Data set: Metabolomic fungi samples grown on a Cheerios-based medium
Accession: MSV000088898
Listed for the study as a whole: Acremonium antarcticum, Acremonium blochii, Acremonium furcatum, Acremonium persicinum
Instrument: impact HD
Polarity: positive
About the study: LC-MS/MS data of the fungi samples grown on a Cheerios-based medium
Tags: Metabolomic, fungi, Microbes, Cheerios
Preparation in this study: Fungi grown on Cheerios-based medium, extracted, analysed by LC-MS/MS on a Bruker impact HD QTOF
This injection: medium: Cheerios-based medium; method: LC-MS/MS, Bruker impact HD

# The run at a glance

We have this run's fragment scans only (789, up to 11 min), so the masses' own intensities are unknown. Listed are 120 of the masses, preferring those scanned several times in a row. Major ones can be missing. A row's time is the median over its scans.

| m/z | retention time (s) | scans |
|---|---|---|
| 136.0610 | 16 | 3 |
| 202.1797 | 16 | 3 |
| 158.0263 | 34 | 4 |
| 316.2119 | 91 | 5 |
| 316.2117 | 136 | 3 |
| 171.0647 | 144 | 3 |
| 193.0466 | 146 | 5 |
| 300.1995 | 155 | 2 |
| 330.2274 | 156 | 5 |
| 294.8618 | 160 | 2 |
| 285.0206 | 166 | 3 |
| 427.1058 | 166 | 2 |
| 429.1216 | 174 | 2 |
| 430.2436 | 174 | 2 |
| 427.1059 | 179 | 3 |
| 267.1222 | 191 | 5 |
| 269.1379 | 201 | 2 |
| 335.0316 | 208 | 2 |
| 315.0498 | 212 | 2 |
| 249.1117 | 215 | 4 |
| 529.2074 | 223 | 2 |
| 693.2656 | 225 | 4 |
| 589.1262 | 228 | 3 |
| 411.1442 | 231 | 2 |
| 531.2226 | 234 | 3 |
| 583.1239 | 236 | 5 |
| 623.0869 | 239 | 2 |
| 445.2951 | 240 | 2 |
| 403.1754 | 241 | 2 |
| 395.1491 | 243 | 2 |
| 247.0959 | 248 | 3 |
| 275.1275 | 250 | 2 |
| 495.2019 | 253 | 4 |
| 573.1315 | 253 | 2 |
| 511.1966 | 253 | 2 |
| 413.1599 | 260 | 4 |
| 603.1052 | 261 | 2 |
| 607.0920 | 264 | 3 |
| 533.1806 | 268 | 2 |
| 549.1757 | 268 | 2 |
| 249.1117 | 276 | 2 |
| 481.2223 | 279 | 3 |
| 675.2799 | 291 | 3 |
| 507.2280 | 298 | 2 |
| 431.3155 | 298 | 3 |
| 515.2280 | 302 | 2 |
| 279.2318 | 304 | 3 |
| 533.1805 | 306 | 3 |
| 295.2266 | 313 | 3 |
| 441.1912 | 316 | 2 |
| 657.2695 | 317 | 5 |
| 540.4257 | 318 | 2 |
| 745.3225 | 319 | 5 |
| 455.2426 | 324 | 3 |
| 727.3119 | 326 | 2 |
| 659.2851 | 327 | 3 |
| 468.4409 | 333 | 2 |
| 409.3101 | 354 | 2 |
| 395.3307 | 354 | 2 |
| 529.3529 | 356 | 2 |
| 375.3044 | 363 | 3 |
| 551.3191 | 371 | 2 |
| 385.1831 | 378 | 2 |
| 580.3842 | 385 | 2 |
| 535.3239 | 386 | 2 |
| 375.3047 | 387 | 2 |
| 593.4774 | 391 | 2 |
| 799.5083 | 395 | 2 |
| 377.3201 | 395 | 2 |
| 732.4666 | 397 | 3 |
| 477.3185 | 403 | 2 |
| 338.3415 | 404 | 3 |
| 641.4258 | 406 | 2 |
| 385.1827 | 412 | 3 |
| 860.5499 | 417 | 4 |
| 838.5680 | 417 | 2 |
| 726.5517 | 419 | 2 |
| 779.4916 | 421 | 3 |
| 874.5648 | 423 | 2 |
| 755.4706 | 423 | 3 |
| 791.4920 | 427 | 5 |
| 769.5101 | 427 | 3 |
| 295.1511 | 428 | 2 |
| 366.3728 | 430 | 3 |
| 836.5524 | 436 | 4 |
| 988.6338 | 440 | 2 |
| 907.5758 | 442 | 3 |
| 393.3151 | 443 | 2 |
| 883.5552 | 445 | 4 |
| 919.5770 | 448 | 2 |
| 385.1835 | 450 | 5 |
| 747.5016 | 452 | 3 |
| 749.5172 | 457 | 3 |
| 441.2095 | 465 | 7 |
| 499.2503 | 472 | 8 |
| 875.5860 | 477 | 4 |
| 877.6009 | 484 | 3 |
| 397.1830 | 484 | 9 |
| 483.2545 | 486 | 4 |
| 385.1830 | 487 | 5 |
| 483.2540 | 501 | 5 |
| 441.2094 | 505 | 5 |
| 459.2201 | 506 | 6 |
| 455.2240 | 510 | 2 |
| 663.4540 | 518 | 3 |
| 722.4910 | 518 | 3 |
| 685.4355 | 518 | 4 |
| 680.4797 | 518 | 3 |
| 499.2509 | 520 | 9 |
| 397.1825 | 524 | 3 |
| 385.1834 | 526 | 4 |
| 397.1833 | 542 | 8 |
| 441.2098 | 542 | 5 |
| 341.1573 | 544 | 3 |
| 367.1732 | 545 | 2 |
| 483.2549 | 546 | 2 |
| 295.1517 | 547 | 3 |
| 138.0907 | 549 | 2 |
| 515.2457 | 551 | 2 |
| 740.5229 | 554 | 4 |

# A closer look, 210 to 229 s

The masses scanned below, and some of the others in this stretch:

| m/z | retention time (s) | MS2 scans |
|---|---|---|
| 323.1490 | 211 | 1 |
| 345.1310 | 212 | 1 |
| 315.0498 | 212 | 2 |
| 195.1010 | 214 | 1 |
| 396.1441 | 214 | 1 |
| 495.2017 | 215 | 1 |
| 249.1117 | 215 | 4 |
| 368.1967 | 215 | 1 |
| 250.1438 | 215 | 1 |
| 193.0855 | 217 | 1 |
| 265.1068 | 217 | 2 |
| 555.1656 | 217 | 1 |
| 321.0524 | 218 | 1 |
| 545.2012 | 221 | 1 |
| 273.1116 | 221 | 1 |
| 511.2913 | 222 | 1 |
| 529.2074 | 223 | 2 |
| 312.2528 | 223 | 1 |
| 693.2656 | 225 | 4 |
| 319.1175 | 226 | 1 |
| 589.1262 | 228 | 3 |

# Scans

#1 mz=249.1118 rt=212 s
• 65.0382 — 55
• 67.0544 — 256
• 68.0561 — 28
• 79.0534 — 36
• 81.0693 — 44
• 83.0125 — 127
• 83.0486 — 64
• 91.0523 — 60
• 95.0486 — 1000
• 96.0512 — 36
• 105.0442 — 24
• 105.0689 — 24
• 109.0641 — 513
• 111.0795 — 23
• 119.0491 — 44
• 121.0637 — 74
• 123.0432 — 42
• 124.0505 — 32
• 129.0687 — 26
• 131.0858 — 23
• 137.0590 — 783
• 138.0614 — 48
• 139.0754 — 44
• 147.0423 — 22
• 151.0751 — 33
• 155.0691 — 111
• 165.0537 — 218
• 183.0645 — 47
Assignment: Composition C14H17O4+; not identified further.

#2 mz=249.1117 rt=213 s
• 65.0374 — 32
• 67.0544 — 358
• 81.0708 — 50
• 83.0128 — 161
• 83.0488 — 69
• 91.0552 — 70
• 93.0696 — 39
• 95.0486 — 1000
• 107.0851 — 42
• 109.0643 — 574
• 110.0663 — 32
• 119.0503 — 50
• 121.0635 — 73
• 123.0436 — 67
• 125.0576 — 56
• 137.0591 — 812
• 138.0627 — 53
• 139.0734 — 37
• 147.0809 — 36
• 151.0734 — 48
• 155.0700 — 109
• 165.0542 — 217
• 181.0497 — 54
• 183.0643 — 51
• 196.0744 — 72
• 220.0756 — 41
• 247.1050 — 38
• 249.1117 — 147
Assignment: Assigned product ions: 109.0643 C7H9O+, 95.0486 C6H7O+. Composition C14H17O4+; not identified further.

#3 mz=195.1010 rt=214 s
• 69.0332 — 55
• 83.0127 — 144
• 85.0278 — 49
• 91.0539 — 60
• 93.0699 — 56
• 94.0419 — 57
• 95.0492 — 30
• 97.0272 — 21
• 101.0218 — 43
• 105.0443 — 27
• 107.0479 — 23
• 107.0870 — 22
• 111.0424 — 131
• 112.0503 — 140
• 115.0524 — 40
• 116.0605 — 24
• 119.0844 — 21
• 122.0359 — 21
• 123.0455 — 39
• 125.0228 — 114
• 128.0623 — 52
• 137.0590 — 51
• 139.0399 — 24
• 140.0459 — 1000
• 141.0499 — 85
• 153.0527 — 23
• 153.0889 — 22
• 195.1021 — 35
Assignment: Ion C11H15O3+, likely [M+H]+ of C11H14O3; structure open.

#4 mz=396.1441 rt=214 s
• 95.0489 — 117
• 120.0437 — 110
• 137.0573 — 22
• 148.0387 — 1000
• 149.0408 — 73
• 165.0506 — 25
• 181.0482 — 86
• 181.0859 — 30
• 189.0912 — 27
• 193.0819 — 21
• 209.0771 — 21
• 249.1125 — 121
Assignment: Tentative composition C22H22NO6+.

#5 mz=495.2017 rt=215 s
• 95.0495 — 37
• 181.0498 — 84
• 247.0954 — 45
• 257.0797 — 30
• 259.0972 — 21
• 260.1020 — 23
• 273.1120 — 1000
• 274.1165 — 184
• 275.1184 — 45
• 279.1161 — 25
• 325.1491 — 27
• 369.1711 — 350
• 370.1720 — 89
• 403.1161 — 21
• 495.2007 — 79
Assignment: Ion C29H27N4O4+, likely [M+H]+ of C29H26N4O4; structure open.

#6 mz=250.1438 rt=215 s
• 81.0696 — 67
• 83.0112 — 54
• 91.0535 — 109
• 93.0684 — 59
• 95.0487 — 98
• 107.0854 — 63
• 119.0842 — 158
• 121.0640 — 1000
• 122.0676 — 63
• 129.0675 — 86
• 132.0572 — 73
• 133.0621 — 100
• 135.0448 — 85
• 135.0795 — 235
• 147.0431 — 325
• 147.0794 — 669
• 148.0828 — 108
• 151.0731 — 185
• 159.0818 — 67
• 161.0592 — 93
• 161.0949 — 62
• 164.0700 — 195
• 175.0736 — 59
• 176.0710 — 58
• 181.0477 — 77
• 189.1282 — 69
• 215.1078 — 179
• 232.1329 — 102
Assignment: Composition C14H20NO3+; not identified further.

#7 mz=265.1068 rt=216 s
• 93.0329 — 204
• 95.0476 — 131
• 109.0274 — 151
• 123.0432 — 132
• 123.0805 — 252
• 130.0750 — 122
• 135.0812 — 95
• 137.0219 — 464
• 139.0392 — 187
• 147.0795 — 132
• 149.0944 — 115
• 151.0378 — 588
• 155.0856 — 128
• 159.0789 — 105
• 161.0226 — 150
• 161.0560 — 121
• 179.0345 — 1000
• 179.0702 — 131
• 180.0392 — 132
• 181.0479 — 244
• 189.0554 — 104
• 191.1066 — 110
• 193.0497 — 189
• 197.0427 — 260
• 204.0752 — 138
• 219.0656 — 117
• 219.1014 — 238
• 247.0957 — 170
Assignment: Losses from the precursor: H2O to 247.0957, CH2O2 to 219.1014, C5H8 to 197.0427, C2H2O3 to 191.1066. Ion C14H17O5+, likely [M+H]+ of C14H16O5; structure open.

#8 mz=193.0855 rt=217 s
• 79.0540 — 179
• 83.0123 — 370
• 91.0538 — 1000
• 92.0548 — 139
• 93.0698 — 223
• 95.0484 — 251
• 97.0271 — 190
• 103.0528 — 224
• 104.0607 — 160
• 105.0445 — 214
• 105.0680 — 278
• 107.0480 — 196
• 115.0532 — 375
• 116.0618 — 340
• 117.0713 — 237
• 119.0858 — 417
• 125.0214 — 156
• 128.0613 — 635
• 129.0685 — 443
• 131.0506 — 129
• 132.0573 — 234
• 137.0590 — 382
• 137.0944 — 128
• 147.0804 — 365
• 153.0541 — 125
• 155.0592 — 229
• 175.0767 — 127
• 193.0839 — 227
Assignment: Composition C11H13O3+; not identified further. Class: Pyrans.

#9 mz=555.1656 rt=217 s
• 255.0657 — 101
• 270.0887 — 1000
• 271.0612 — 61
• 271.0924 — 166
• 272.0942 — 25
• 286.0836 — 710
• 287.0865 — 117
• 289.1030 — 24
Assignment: Composition C32H27O9+; not identified further.

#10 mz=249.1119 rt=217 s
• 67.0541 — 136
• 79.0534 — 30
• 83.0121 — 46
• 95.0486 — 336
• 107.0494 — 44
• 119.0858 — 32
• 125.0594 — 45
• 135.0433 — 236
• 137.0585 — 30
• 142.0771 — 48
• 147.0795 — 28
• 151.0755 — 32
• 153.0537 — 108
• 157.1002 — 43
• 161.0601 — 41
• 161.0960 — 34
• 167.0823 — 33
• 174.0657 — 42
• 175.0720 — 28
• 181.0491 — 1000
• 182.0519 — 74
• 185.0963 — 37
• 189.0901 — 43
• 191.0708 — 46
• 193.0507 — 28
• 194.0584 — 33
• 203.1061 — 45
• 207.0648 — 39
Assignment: Fragment formulas: 181.0491 C9H9O4+, 95.0486 C6H7O+. Composition C14H17O4+; not identified further.

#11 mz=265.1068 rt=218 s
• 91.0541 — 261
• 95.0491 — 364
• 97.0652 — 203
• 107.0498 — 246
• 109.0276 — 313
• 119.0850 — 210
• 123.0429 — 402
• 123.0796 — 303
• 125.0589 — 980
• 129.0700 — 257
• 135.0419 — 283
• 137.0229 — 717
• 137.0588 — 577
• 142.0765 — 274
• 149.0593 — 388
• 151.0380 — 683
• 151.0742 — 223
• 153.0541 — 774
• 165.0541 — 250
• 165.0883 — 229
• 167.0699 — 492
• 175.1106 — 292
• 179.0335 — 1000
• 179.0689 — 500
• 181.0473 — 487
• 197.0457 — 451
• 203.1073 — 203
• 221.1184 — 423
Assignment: Composition C14H17O5+; not identified further.

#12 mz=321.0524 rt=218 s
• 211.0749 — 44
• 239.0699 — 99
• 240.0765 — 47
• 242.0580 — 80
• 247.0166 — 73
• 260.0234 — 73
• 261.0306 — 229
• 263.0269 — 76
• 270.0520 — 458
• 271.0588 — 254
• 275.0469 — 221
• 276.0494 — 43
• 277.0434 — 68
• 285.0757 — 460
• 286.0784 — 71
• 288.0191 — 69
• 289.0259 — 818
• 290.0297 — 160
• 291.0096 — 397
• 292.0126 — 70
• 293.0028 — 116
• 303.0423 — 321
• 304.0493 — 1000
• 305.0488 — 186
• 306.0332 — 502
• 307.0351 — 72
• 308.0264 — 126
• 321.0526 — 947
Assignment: Composition C16H14ClO5+; not identified further.

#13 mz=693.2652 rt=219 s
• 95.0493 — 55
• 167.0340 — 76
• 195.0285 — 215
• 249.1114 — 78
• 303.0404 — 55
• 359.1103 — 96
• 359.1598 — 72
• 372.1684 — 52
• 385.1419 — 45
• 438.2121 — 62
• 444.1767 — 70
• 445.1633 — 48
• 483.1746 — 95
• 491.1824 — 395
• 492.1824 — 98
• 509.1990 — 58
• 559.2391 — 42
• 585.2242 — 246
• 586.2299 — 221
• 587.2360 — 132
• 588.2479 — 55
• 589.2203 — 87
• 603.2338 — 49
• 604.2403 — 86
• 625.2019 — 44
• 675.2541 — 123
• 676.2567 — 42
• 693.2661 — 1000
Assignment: Losses from the precursor: H2O to 675.2541, C5H8 to 625.2019. By mass alone: 95.0493 C6H7O+.

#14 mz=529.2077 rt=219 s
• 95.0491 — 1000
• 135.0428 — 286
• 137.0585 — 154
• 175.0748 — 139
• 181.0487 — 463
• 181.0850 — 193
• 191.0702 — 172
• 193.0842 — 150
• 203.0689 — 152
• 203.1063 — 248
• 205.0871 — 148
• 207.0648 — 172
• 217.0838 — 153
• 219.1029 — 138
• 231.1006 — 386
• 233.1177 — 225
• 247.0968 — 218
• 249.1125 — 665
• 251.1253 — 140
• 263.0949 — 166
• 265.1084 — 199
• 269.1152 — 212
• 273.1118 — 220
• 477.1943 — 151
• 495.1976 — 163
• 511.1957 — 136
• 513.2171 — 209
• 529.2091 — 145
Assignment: Losses from the precursor: H2O to 511.1957. Ion C28H33O10+, likely [M+H]+ of C28H32O10; structure open. Class: Organooxygen compounds.

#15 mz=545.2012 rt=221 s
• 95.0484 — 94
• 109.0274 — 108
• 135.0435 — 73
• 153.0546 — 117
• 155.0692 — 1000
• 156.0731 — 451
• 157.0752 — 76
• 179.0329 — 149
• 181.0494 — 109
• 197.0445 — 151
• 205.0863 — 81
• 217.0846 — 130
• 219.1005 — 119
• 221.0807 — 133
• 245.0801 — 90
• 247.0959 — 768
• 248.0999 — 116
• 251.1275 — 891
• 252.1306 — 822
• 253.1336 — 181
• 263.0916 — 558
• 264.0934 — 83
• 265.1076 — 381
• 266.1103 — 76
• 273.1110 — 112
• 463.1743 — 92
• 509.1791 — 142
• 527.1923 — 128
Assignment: Losses from the precursor: 2 H2O to 509.1791. By mass alone: 153.0546 C8H9O3+.

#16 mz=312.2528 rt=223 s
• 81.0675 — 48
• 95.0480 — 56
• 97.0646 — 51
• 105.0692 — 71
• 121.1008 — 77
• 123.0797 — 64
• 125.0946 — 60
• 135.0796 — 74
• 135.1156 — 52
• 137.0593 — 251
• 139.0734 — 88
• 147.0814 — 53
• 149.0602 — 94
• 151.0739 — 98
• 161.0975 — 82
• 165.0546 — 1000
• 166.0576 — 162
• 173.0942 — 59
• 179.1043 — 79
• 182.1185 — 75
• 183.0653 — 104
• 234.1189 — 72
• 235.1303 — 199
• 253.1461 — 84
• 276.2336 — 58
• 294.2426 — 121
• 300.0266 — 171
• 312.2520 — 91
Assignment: Tentative composition C18H34NO3+.

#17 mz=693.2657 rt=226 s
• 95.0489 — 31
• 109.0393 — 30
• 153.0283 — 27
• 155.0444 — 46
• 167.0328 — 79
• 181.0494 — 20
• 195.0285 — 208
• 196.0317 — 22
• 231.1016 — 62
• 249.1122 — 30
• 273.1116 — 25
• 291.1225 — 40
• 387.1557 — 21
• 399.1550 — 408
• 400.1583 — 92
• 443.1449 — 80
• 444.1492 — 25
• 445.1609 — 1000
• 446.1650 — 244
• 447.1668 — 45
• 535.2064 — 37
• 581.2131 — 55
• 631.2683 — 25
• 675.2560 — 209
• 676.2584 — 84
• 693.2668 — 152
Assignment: Candidate ion formulas, none certain: C36H41N2O12+ 0.54; C37H45N2O7S2+ 0.08. If right, neutral C36H40N2O12, [M+H]+. If C36H41N2O12+: peaks explained: 445.1609 C27H25O6+, 399.1550 C21H23N2O6+, 195.0285 C9H7O5+.

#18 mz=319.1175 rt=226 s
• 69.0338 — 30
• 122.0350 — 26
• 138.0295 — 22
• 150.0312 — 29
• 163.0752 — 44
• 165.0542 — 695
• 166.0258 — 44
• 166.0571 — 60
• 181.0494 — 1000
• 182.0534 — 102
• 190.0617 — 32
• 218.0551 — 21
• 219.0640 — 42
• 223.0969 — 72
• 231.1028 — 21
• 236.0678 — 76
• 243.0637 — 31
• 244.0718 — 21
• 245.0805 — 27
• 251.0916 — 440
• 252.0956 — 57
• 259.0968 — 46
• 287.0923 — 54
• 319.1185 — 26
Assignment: Level 2: Dechlorogriseofulvin | C17H18O6 | [M+H]+ | COC1=CC(=O)CC(C)C12Oc1cc(OC)cc(OC)c1C2=O

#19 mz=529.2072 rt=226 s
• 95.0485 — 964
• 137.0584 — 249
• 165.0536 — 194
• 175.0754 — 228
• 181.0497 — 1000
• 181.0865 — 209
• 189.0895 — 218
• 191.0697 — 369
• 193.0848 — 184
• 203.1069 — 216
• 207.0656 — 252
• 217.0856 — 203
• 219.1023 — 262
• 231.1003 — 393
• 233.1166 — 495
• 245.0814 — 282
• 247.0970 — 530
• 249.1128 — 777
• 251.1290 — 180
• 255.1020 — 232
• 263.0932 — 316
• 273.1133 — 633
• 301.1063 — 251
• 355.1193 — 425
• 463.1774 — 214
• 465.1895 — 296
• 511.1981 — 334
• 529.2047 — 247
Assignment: Losses from the precursor: CH2O2 + H2O to 465.1895. Composition C28H33O10+; not identified further. A better scan would help confirm this.

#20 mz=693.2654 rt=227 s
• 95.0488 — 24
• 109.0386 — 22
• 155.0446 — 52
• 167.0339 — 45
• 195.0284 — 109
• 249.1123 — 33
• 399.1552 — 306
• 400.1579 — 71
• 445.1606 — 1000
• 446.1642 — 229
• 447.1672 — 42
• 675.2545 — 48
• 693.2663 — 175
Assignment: By mass alone: 155.0446 C6H7N2O3+. Candidate ion formulas, none certain: C36H41N2O12+ 0.27.

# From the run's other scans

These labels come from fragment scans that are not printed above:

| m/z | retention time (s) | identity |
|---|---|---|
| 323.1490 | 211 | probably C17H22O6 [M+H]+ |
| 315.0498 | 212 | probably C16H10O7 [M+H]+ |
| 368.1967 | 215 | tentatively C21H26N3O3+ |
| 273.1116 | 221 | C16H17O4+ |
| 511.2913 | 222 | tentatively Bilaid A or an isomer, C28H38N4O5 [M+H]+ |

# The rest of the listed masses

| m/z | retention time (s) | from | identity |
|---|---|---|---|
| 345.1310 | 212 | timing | probably [M+Na]+ of the molecule that gives 323.1490 (C17H22O6) |
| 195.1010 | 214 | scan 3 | probably C11H14O3 [M+H]+ |
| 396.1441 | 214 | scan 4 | tentatively C22H22NO6+ |
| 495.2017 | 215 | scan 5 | probably C29H26N4O4 [M+H]+ |
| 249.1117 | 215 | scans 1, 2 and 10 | C14H17O4+ |
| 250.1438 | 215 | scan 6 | C14H20NO3+ |
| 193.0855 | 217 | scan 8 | C11H13O3+ |
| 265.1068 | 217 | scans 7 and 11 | probably C14H16O5 [M+H]+ |
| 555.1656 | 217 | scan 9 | C32H27O9+ |
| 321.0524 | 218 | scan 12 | C16H14ClO5+ |
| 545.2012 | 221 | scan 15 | unlabelled |
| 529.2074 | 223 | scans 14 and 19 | probably C28H32O10 [M+H]+ |
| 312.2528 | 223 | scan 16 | tentatively C18H34NO3+ |
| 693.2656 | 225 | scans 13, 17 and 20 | unlabelled |
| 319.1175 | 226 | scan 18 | putatively Dechlorogriseofulvin, C17H18O6 [M+H]+ |
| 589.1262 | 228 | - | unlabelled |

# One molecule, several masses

- At 211 s, 2 masses probably come from one molecule, C17H22O6: 323.1490 [M+H]+ and 345.1310 [M+Na]+.